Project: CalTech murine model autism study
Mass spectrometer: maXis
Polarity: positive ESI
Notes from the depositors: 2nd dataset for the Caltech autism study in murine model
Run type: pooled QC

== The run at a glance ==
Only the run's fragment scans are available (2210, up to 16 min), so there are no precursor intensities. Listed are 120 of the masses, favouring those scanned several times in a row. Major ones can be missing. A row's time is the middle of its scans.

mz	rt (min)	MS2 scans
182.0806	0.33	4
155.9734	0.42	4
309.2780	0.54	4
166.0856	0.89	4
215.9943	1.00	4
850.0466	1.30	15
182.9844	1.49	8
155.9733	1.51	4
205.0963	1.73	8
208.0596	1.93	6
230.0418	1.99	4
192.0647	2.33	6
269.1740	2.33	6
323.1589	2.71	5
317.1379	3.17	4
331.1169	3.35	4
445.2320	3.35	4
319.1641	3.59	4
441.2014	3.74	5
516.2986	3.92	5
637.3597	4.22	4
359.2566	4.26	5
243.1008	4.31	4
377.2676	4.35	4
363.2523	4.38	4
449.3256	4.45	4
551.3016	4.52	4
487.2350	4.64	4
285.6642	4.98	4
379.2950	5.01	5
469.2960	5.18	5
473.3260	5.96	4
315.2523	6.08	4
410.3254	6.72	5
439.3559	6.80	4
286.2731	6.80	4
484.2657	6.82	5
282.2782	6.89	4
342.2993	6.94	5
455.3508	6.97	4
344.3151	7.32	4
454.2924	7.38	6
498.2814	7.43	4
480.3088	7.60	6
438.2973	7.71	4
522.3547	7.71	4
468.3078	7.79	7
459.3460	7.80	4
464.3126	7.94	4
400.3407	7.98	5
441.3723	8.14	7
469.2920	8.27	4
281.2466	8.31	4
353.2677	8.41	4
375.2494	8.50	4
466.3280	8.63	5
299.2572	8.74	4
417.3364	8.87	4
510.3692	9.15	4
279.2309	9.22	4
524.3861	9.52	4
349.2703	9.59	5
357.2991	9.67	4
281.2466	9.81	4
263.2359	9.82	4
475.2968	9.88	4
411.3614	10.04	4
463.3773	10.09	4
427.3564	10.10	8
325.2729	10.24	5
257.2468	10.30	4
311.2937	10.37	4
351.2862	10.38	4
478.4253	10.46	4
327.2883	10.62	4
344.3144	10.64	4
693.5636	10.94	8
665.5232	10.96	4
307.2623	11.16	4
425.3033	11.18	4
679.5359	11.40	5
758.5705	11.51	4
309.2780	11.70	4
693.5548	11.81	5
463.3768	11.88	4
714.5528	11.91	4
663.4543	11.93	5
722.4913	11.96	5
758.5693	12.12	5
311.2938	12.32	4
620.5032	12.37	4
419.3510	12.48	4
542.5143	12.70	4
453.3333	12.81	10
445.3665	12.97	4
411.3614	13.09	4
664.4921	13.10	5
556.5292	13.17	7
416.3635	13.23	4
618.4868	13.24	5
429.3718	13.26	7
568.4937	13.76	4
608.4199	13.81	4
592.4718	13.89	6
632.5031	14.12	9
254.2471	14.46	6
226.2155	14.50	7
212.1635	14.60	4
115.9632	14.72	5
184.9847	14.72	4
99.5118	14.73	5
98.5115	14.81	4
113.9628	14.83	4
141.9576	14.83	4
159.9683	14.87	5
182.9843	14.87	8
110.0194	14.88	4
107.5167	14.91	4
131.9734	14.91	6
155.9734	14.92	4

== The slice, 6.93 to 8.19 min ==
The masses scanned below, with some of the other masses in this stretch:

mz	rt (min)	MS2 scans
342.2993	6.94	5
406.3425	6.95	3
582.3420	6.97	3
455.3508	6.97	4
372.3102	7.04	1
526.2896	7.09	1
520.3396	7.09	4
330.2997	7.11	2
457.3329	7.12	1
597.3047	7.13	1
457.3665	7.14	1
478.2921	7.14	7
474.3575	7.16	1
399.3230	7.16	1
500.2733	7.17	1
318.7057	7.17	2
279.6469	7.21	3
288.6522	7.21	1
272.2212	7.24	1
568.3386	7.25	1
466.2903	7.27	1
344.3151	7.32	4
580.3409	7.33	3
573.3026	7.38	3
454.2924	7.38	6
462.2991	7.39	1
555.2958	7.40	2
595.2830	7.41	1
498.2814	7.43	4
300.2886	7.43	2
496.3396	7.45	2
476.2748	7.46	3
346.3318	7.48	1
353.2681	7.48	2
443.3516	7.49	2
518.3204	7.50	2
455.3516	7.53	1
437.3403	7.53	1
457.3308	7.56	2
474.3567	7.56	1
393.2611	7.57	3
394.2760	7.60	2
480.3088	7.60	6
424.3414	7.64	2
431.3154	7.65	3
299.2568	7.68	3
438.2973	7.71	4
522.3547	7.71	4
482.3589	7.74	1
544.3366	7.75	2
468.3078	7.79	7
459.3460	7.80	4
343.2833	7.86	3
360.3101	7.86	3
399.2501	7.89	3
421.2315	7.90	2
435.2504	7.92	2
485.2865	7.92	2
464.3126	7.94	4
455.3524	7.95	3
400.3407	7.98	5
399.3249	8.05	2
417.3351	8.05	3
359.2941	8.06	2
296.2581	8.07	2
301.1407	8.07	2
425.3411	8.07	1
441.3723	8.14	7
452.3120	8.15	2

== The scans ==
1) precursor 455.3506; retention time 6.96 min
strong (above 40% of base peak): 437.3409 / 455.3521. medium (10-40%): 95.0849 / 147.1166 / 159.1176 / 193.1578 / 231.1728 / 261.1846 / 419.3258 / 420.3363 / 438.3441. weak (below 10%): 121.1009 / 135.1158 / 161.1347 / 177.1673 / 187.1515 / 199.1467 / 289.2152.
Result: Composition C30H47O3+; not identified further. Confidence 1.00.
Peaks:
95.0849: C7H11+
121.1009: C9H13+
135.1158: C10H15+
147.1166: C11H15+
193.1578: C13H21O+
199.1467: C15H19+
231.1728: C16H23O+
261.1846: C17H25O2+
289.2152: C19H29O2+
420.3363: C30H44O+•
437.3409: C30H45O2+ loss of H2O
455.3521: precursor

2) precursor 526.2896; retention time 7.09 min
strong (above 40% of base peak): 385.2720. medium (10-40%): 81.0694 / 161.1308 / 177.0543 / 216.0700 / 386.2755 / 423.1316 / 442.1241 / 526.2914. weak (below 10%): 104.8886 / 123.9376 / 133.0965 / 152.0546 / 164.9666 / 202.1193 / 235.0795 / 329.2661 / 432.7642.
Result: [M+H]+ of LPE 22:6, C27H44NO7P (rule-based lipid annotation).
Peaks:
81.0694: C6H9+
161.1308: C12H17+
177.0543: C10H9O3+
329.2661: C19H37O4+
385.2720: C25H37O3+
526.2914: precursor

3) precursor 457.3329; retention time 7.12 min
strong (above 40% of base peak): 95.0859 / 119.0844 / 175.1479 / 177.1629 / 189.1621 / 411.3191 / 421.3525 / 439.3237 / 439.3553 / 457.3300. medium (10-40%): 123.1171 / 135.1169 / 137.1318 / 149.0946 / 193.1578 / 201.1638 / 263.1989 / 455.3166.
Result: Fragments with one fitting formula: 137.1318 C10H17+, 135.1169 C10H15+, 119.0844 C9H11+, 95.0859 C7H11+.

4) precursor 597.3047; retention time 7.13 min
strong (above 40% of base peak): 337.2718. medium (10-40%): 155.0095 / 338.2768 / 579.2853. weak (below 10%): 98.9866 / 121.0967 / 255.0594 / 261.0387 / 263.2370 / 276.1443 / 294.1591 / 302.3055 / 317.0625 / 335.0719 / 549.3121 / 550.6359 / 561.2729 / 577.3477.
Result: A weak lead: LPI 18:2, C27H49O12P, [M+H]+. A better scan would help confirm this. Confidence 0.60.
Peaks:
155.0095: C3H8O5P+
261.0387: C13H9O6+
263.2370: C18H31O+
335.0719: C9H20O11P+
337.2718: C21H37O3+

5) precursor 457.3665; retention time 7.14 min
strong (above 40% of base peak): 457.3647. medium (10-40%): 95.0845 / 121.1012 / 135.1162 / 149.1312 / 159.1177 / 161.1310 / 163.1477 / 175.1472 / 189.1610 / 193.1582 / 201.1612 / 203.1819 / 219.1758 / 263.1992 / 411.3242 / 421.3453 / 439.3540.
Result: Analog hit: Soyaspongenol C | CC1(C)C=CC2(C)CCC3(C)C(=CCC4C5(C)CCC(O)C(C)(CO)C5CCC43C)C2C1 | [M+H]+ | delta +15.9949 | +O. Ion C30H49O3+, neutral C30H48O3. The formula is firmer than the structure.
Peaks:
95.0845: C7H11+
121.1012: C9H13+
135.1162: C10H15+
149.1312: C11H17+
161.1310: C12H17+
163.1477: C12H19+
175.1472: C13H19+
193.1582: C13H21O+
263.1992: C17H27O2+
439.3540: C30H47O2+ loss of H2O
457.3647: precursor

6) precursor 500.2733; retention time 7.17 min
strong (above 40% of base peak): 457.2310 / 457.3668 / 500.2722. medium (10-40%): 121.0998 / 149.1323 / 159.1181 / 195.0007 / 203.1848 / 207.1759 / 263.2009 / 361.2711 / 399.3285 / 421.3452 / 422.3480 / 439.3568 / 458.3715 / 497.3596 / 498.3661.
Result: Best ion formula, uncertain: C23H44NNaO7P+. Some main peaks are unassigned, so the spectrum may be mixed.

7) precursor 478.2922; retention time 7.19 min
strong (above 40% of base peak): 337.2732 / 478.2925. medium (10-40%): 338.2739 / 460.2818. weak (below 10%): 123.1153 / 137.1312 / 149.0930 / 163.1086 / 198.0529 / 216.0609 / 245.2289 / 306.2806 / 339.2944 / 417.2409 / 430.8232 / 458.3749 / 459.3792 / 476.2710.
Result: LPE 18:2, C23H44NO7P, [M+H]+; lysophosphatidylethanolamine by its class-specific fragments. Double-bond position and branching are not determined.
Peaks:
123.1153: C9H15+
137.1312: C10H17+
337.2732: C21H37O3+
460.2818: C23H43NO6P+ loss of H2O
478.2925: precursor

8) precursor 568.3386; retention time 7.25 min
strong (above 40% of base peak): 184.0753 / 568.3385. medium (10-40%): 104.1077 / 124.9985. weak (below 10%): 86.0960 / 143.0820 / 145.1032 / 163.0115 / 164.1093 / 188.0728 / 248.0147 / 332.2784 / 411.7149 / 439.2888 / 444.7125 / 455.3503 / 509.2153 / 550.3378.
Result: A weak lead: LPC 22:6, C30H50NO7P, [M+H]+. Confidence 0.58.
Peaks:
86.0960: C5H12N+
124.9985: C2H6O4P+
184.0753: C12H10NO+
332.2784: C18H38NO4+
568.3385: precursor

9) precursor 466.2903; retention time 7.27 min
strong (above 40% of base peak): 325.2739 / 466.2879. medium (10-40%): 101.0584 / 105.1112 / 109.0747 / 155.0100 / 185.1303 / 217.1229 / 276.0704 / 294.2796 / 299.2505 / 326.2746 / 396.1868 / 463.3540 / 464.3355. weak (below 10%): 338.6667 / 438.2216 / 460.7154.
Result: Best ion formula, uncertain: C22H45NO7P+.

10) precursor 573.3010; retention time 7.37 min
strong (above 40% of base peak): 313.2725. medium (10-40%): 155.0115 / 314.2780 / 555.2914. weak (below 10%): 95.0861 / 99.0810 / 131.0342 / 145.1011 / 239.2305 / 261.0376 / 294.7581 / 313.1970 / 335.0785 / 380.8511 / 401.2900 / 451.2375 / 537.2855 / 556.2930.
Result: Likely the lipid LPI 16:0 (C25H49O12P, [M+H]+). Confidence 0.86.
Peaks:
95.0861: C7H11+
145.1011: C11H13+
261.0376: C13H9O6+
313.2725: C19H37O3+
401.2900: C22H41O6+
555.2914: C25H48O11P+ loss of H2O

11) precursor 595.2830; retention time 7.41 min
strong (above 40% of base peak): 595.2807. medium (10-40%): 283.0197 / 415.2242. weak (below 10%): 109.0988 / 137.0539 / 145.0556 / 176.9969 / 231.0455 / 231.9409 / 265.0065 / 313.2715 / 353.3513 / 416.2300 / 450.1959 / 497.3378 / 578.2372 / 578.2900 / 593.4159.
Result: Appears at about the same time as scan 10, and the two masses fit one molecule, C25H49O12P, as [M+H]+ there and [M+Na]+ here. That would make the ion C25H49NaO12P+.

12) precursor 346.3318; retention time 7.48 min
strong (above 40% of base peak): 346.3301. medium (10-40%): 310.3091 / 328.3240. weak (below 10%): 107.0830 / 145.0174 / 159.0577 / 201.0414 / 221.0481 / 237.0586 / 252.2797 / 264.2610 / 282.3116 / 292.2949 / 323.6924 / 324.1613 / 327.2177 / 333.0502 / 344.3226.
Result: Composition C20H44NO3+; not identified further. A better scan would help confirm this.

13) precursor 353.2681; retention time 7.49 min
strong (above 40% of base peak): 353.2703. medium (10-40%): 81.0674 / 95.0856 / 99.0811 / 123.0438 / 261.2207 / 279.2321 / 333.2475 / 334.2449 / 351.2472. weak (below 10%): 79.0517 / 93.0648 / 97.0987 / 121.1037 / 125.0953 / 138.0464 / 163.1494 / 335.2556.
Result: Fragments with one fitting formula: 123.0438 C7H7O2+, 95.0856 C7H11+.

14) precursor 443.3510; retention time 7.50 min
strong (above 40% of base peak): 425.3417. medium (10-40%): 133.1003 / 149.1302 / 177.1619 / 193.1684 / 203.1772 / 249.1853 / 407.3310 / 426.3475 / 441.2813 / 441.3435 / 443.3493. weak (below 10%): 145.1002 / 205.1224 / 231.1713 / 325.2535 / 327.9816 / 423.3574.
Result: Composition C29H47O3+; not identified further.

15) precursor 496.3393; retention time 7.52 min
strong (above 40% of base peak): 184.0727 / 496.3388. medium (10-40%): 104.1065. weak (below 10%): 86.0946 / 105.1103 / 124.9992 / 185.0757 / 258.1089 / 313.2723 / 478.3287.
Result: Fragments are those of a lysophosphatidylcholine. Mass fits LPC 16:0, C24H50NO7P, as [M+H]+. Branching and the place of the chain on the backbone are not determined.
Peaks:
104.1065: C5H14NO+
124.9992: C2H6O4P+
184.0727: C5H15NO4P+
313.2723: C19H37O3+
478.3287: C24H49NO6P+ loss of H2O
496.3388: precursor

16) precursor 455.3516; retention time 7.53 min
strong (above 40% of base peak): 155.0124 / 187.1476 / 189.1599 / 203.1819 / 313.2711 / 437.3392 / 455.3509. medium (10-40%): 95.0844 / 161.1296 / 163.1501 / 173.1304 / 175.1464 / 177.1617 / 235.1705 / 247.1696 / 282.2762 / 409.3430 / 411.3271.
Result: Composition C30H47O3+; not identified further.

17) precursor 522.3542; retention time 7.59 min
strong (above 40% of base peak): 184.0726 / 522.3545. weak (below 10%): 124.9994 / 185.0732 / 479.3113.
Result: Composition C26H53NO7P+; not identified further. Confidence 1.00.
Peaks:
124.9994: C2H6O4P+
184.0726: C5H15NO4P+
522.3545: precursor

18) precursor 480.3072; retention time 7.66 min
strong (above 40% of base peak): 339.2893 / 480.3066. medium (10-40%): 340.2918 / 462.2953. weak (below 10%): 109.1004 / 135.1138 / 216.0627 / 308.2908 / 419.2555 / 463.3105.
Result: Level 3: LPE 18:1 | C23H46NO7P | [M+H]+. The chain is known only by its carbons and double bonds.
Peaks:
216.0627: C5H15NO6P+
339.2893: C21H39O3+
419.2555: C21H40O6P+ loss of C2H7NO
462.2953: C23H45NO6P+ loss of H2O
480.3066: precursor

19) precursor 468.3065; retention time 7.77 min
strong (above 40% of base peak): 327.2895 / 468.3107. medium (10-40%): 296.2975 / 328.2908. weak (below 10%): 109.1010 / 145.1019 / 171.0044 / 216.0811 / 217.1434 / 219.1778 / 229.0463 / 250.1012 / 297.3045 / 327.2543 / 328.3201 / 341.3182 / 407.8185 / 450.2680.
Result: Level 4: C22H47NO7P+.
Peaks:
109.1010: C8H13+
171.0044: C3H8O6P+
217.1434: C11H21O4+
229.0463: C6H14O7P+
327.2895: C20H39O3+
328.3201: C20H42NO2+
468.3107: precursor

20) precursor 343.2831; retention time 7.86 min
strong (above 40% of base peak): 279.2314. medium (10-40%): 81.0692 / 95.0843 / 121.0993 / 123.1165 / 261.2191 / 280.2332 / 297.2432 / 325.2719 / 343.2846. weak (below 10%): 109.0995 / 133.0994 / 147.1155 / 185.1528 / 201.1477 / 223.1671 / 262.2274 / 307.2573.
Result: Composition C20H39O4+; not identified further. Confidence 1.00. Class: Fatty Acyls.
Peaks:
81.0692: C6H9+
95.0843: C7H11+
123.1165: C9H15+
147.1155: C11H15+
185.1528: C11H21O2+
201.1477: C11H21O3+
261.2191: C18H29O+
279.2314: C18H31O2+
325.2719: C20H37O3+ loss of H2O
343.2846: precursor

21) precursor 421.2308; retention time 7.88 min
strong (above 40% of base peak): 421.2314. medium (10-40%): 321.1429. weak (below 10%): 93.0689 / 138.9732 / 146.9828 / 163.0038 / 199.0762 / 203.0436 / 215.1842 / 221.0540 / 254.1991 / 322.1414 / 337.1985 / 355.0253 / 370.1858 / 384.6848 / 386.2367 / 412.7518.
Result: Tentatively Tri(butoxyethyl)phosphate, CCCCOCCOP(=O)(OCCOCCCC)OCCOCCCC (C18H39O7P, [M+Na]+). Confidence 0.58.
Structure candidates for C18H39O7P [M+Na]+, most likely first:
Tri(butoxyethyl)phosphate, CCCCOCCOP(=O)(OCCOCCCC)OCCOCCCC, p=0.67
not listed, p=0.33
Peaks:
93.0689: C7H9+
146.9828: C4H4O4P+
203.0436: C6H13NaO4P+
221.0540: C6H15NaO5P+
321.1429: C12H27NaO6P+
421.2314: precursor

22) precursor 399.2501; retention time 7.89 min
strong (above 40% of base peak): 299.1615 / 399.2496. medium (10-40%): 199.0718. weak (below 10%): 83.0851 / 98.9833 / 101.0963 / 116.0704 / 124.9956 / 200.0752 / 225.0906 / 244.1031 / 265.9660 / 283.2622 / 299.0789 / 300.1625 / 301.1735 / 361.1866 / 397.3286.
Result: Appears at about the same time as scan 21, and together they fit one molecule, C18H39O7P, as [M+Na]+ there and [M+H]+ here. Likely Tri(butoxyethyl)phosphate, CCCCOCCOP(=O)(OCCOCCCC)OCCOCCCC (C18H39O7P, [M+H]+). Confidence 0.85. Class: Organic phosphoric acids and derivatives. A better scan would help confirm this.
Structure candidates for C18H39O7P [M+H]+, most likely first:
Tri(butoxyethyl)phosphate, CCCCOCCOP(=O)(OCCOCCCC)OCCOCCCC, p=0.85
tris[2-(2-methylpropoxy)ethyl] phosphate, CC(C)COCCOP(=O)(OCCOCC(C)C)OCCOCC(C)C, p=0.03
not listed, p=0.12
Peaks:
83.0851: C6H11+
101.0963: C6H13O+ (piece *CCOCCCC)
199.0718: C6H16O5P+
299.1615: C12H28O6P+ (piece *OP(=O)(OCCOCCCC)OCCOCCCC)
399.2496: precursor

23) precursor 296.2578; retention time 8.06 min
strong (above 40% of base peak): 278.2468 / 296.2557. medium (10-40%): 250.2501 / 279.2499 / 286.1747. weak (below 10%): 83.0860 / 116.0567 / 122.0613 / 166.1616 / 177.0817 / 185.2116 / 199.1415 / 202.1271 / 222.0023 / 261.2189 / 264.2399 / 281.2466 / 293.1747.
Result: Likely formula C18H33NO2 ([M+H]+, ion C18H34NO2+). Confidence 0.88.
Peaks:
83.0860: C6H11+
261.2189: C18H29O+ loss of H2O + NH3
278.2468: C18H32NO+ loss of H2O
296.2557: precursor

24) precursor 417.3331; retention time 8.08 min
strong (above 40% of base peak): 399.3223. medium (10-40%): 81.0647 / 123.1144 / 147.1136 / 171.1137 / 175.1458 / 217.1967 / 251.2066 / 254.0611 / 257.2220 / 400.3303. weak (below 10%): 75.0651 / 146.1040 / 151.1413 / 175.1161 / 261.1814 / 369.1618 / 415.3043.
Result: Composition C27H45O3+; not identified further. A better scan would help confirm this. Confidence 0.94.
Structure candidates for C27H44O3 [M+H]+, most likely first:
Secalciferol, C=C1CCC(O)CC1=CC=C1CCCC2(C)C1CCC2C(C)CCC(O)C(C)(C)O, p=0.08
Tacalcitol, C=C1C(=CC=C2CCCC3(C)C2CCC3C(C)CCC(O)C(C)C)CC(O)CC1O, p=0.08
3-hydroxy-5-cholestenoic acid, CC(CCCC(C)C1CCC2C3CC=C4CC(O)CCC4(C)C3CCC12C)C(=O)O, p=0.07
not listed, p=0.77
Peaks:
399.3223: C27H43O2+ loss of H2O
400.3303: C27H44O2+•

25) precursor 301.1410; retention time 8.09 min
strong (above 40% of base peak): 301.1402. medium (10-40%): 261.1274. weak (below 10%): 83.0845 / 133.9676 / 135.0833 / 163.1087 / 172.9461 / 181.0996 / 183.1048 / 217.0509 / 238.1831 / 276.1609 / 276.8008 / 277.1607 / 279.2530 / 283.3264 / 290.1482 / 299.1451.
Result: Best ion formula, uncertain: C16H22NaO4+. A better scan would help confirm this.

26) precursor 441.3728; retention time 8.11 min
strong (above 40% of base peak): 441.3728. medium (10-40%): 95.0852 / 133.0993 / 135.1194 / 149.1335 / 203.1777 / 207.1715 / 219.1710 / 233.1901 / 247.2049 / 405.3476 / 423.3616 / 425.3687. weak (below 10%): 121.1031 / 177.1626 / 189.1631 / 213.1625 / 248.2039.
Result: Composition C30H49O2+; not identified further.

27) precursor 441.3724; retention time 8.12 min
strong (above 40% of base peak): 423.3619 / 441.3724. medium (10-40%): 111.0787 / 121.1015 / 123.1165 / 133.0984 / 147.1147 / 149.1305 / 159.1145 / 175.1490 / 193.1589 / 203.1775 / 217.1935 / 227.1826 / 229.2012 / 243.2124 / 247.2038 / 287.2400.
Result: Composition C30H49O2+; not identified further.

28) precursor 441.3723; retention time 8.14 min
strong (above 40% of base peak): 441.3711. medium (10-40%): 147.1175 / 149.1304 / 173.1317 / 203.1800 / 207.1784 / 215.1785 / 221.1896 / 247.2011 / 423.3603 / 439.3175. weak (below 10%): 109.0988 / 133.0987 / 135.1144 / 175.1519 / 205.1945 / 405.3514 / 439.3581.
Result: Composition C30H49O2+; not identified further.

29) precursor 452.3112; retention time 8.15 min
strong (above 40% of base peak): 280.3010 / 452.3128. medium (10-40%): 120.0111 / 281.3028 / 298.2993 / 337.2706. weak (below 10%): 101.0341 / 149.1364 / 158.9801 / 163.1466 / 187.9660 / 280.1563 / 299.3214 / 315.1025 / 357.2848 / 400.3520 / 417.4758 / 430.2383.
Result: Best ion formula, uncertain: C22H47NO6P+. A better scan would help confirm this.

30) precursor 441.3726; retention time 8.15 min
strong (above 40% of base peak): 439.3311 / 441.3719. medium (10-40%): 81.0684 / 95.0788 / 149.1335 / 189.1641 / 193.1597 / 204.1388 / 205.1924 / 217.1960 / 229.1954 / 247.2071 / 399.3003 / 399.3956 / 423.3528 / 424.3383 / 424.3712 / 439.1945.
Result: Best ion formula, uncertain: C30H49O2+. A better scan would help confirm this. Some main peaks are unassigned, so the spectrum may be mixed.

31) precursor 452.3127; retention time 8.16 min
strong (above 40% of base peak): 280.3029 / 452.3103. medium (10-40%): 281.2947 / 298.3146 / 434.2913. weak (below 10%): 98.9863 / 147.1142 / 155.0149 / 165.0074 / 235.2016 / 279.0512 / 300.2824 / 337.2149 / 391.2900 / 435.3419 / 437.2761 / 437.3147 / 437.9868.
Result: Best ion formula, uncertain: C22H47NO6P+. A better scan would help confirm this.

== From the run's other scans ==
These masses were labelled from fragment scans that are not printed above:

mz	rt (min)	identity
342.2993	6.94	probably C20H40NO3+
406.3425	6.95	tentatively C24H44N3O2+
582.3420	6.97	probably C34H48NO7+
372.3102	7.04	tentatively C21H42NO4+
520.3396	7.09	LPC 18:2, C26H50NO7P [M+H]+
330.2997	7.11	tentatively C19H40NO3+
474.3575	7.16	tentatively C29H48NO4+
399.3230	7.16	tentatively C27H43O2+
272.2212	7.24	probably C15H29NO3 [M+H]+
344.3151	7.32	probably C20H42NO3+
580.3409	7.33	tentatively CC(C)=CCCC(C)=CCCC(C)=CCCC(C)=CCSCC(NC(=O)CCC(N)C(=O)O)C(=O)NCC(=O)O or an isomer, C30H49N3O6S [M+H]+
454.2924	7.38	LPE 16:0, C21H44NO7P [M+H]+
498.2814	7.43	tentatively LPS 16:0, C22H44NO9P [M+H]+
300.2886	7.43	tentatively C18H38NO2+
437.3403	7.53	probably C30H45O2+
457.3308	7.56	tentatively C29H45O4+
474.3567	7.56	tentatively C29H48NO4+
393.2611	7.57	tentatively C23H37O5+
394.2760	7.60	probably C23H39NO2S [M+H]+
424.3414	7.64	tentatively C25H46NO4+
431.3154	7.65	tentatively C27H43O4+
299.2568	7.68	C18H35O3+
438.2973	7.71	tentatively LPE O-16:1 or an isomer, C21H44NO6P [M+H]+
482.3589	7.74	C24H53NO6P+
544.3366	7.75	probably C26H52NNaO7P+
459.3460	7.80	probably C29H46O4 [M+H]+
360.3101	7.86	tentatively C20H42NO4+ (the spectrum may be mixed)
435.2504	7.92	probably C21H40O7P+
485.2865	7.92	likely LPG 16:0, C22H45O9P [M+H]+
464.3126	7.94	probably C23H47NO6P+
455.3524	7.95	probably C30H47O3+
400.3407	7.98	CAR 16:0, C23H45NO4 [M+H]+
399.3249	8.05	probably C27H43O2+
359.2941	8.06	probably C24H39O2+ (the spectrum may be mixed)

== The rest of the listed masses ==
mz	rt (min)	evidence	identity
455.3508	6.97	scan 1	C30H47O3+
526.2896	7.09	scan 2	LPE 22:6, C27H44NO7P [M+H]+
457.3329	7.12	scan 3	unlabelled
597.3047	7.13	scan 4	tentatively LPI 18:2, C27H49O12P [M+H]+
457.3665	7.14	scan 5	probably C30H48O3 [M+H]+
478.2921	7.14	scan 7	LPE 18:2, C23H44NO7P [M+H]+
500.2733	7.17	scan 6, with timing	probably [M+Na]+ of the molecule that gives 478.2921 (LPE 18:2)
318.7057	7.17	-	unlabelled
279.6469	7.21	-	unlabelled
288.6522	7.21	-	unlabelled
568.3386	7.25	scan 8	tentatively LPC 22:6, C30H50NO7P [M+H]+
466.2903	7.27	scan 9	tentatively C22H45NO7P+
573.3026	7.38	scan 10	likely LPI 16:0, C25H49O12P [M+H]+
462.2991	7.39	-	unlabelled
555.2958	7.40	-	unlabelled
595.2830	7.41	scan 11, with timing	probably [M+Na]+ of the molecule that gives 573.3026 (likely LPI 16:0)
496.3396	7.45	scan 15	LPC 16:0, C24H50NO7P [M+H]+
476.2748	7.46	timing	probably [M+Na]+ of the molecule that gives 454.2924 (LPE 16:0)
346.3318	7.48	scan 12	probably C20H44NO3+
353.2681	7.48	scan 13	unlabelled
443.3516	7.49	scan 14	probably C29H47O3+
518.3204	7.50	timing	probably [M+Na]+ of the molecule that gives 496.3396 (LPC 16:0)
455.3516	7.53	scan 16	probably C30H47O3+
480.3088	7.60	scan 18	LPE 18:1, C23H46NO7P [M+H]+
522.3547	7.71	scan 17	C26H53NO7P+
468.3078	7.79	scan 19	C22H47NO7P+
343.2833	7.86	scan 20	C20H39O4+
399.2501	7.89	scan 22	likely Tri(butoxyethyl)phosphate, C18H39O7P [M+H]+, usually a lab contaminant
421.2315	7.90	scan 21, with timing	probably [M+Na]+ of the molecule that gives 399.2501 (likely Tri(butoxyethyl)phosphate), usually a lab contaminant
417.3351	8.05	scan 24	probably C27H45O3+
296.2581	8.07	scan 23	probably C18H33NO2 [M+H]+
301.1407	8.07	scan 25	tentatively C16H22NaO4+
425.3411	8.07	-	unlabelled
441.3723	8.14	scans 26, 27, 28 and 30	probably C30H49O2+
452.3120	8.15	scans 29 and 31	tentatively C22H47NO6P+

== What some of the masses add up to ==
- At 7.14 min, 2 masses probably come from one molecule, LPE 18:2 (C23H44NO7P): 478.2921 [M+H]+ and 500.2733 [M+Na]+.
- At 7.38 min, 2 masses probably come from one molecule, likely LPI 16:0 (C25H49O12P): 573.3026 [M+H]+ and 595.2830 [M+Na]+.
- At 7.38 min, 2 masses probably come from one molecule, LPE 16:0 (C21H44NO7P): 454.2924 [M+H]+ and 476.2748 [M+Na]+.
- At 7.45 min, 2 masses probably come from one molecule, LPC 16:0 (C24H50NO7P): 496.3396 [M+H]+ and 518.3204 [M+Na]+.
- At 7.89 min, 2 masses probably come from one molecule, likely Tri(butoxyethyl)phosphate (C18H39O7P), usually a lab contaminant: 399.2501 [M+H]+ and 421.2315 [M+Na]+.